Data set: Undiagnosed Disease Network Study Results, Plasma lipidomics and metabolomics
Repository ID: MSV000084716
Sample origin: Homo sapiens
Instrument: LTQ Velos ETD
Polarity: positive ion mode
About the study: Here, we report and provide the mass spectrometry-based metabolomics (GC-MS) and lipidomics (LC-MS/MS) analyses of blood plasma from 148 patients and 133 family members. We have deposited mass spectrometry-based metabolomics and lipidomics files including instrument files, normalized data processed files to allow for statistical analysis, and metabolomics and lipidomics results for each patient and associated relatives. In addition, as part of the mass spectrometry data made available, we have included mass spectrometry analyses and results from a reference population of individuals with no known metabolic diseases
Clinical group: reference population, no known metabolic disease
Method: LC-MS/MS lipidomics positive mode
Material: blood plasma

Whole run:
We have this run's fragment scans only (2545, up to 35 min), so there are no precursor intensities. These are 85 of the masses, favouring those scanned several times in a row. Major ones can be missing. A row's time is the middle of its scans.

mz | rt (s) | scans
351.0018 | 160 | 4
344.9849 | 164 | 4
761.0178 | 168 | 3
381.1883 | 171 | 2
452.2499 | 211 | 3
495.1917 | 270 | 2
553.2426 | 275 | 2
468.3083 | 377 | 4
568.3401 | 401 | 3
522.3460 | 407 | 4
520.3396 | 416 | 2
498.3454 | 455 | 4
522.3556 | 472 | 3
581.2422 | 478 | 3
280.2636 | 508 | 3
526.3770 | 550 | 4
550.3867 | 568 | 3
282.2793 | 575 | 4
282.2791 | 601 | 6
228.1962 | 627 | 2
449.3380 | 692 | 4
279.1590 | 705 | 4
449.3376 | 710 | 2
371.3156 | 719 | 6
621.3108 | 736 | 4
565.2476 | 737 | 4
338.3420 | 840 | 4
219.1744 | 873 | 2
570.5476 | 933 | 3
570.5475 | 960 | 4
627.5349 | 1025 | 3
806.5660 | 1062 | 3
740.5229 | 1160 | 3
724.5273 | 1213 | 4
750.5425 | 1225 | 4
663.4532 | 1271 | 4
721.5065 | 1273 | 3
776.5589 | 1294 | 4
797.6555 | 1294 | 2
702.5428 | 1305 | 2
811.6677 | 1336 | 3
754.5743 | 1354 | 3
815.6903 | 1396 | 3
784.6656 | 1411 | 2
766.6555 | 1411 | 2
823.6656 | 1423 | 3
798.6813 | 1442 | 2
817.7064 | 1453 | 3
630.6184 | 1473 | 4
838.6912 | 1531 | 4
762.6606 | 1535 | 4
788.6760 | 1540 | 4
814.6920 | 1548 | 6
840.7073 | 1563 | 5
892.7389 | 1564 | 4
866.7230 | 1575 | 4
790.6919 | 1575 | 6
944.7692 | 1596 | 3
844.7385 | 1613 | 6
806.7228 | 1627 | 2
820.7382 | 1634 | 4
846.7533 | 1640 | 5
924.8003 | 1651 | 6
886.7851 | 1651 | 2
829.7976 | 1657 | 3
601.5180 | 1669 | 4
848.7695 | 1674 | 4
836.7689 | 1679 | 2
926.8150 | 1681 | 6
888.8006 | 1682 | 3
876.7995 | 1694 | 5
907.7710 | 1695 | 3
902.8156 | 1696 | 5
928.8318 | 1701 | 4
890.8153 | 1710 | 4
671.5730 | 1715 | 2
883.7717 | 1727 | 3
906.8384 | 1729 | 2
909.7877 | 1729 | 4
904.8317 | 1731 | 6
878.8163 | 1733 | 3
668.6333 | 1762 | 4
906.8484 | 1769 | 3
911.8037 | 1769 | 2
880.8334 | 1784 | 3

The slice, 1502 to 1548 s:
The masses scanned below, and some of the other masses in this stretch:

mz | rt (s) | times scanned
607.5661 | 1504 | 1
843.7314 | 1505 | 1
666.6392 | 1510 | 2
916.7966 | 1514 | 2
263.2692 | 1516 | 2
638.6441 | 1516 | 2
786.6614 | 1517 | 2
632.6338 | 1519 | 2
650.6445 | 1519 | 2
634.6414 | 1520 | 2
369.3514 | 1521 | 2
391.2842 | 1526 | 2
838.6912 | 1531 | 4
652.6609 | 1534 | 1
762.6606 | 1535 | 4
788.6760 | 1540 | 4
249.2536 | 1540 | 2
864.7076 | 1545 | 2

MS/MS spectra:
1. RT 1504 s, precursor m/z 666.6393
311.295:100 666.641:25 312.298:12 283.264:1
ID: Best ion formula, uncertain: C42H84NO4+. Confidence 0.64.

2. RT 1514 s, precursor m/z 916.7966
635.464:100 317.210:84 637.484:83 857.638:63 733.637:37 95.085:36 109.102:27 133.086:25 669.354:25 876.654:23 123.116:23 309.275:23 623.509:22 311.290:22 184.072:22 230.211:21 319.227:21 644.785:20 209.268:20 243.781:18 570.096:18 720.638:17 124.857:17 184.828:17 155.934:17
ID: Peaks explained: 733.637 C46H85O6+, 109.102 C8H13+, 95.085 C7H11+. Best ion formula, uncertain: C57H106NO7+.

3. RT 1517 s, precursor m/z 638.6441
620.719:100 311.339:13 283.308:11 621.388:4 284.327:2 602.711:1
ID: The ion is C41H84NO3+. This scan alone may not settle the call. Much of the strong signal is not assigned to this ion.

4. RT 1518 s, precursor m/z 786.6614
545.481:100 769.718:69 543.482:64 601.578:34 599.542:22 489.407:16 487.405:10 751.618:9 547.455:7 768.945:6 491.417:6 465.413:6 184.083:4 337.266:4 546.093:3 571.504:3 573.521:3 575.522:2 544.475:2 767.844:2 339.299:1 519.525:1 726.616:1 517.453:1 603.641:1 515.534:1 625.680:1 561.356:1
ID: Assigned product ions: 601.578 C37H77O5+, 599.542 C40H71O3+. Best ion formula, uncertain: C49H88NO6+. Confidence 0.59.

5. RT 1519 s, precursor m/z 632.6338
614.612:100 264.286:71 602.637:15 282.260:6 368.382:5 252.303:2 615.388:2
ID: Best ion formula, uncertain: C42H82NO2+. This scan alone may not settle the call. Much of the strong signal is not assigned to this ion.

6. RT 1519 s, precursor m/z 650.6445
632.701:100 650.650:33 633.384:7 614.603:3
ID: The ion is C42H84NO3+. This scan alone may not settle the call. Much of the strong signal is not assigned to this ion.

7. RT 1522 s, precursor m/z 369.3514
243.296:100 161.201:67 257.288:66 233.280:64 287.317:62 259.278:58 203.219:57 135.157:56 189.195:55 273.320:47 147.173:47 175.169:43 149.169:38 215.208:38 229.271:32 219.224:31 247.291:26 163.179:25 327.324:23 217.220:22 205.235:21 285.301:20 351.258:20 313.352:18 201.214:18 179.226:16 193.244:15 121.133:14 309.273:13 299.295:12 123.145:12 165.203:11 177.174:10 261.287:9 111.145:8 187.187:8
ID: Best ion formula, uncertain: C27H45+. This scan alone may not settle the call. Much of the strong signal is not assigned to this ion.

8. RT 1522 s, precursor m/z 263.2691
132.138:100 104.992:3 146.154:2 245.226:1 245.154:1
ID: Best ion formula, uncertain: C14H35N2O2+. Confidence 0.74.

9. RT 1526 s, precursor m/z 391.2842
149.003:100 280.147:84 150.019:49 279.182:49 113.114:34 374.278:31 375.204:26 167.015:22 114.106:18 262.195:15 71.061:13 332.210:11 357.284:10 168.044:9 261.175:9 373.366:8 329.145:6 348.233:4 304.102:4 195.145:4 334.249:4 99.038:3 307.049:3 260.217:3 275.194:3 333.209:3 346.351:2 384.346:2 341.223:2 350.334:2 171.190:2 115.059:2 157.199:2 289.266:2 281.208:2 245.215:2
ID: Best ion formula, uncertain: C24H39O4+. This scan alone may not settle the call. Much of the strong signal is not assigned to this ion.

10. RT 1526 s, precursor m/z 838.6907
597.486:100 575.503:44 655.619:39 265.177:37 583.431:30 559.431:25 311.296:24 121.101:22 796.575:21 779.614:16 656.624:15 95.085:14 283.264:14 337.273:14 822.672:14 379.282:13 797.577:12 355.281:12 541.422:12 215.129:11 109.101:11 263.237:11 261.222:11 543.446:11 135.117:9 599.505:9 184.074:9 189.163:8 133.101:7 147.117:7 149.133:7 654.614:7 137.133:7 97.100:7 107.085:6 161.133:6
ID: Assigned product ions: 597.486 C39H65O4+, 575.503 C37H67O4+. Best ion formula, uncertain: C53H92NO6+.

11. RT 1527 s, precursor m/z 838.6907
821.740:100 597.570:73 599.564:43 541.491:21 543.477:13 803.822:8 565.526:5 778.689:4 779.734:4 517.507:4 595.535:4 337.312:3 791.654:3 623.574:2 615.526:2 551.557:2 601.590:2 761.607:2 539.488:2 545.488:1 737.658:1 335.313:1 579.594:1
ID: Best ion formula, uncertain: C53H92NO6+. Confidence 0.56.

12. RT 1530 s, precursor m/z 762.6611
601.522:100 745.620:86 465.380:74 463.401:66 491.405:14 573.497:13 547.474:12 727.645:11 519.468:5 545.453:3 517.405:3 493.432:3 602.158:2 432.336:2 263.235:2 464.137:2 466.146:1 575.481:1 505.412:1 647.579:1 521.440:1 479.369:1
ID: Fragments: 547.474 C35H63O4+, 463.401 C26H55O6+. The ion is C47H88NO6+.

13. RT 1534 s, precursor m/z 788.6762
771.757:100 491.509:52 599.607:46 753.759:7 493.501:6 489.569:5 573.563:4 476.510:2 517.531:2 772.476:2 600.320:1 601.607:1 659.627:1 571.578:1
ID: Best ion formula, uncertain: C49H90NO6+. This scan alone may not settle the call. Much of the strong signal is not assigned to this ion.

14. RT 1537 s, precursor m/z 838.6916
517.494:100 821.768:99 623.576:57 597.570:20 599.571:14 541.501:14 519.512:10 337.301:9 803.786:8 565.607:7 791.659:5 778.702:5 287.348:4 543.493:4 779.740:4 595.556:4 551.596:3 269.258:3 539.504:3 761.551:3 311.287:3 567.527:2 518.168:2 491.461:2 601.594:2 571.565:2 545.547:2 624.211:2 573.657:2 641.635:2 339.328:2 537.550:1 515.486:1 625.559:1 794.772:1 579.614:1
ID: Fragments: 623.576 C43H75O2+, 543.493 C40H63+. Best ion formula, uncertain: C53H92NO6+.

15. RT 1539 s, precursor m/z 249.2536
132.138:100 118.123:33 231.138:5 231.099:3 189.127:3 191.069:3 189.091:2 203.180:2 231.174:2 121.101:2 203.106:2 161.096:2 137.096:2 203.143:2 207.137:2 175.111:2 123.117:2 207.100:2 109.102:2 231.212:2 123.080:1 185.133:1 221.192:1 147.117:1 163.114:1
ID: Low-mass fragments fit 132.138 C7H18NO+, 118.123 C6H16NO+.

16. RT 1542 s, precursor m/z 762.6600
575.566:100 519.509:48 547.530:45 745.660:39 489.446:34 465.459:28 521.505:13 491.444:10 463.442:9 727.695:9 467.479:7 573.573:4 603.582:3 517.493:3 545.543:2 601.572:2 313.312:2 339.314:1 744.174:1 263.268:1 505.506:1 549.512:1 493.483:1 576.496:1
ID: Best ion formula, uncertain: C47H88NO6+. This scan alone may not settle the call. Confidence 0.75.

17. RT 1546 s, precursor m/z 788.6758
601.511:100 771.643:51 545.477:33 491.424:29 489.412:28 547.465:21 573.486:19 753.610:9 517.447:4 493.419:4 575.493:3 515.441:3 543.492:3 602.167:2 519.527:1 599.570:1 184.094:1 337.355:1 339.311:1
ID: Assigned product ions: 545.477 C32H65O6+, 517.447 C30H61O6+. The ion is C49H90NO6+.

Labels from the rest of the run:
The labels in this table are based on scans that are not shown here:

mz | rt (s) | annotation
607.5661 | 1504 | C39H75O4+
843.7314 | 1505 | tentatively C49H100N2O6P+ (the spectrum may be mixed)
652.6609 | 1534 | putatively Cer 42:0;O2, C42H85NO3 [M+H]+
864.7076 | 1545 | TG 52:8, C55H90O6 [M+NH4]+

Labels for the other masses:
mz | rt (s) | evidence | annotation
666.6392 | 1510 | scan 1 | tentatively C42H84NO4+
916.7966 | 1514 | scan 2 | tentatively C57H106NO7+
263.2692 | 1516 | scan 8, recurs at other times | tentatively C14H35N2O2+ (perhaps background, or a peak's tail)
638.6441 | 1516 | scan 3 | probably C41H84NO3+ (the spectrum may be mixed)
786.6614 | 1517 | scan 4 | tentatively C49H88NO6+
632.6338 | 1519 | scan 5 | tentatively C42H82NO2+ (the spectrum may be mixed)
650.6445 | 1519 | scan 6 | probably C42H84NO3+ (the spectrum may be mixed)
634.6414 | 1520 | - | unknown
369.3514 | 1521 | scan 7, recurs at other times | tentatively C27H45+ (the spectrum may be mixed) (perhaps background, or a peak's tail)
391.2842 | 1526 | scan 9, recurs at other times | tentatively C24H39O4+ (the spectrum may be mixed) (perhaps background, or a peak's tail)
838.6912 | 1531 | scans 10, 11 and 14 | tentatively C53H92NO6+
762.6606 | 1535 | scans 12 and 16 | probably C47H88NO6+
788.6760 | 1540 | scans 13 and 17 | tentatively C49H90NO6+ (the spectrum may be mixed)
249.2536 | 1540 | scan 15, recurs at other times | unknown (perhaps background, or a peak's tail)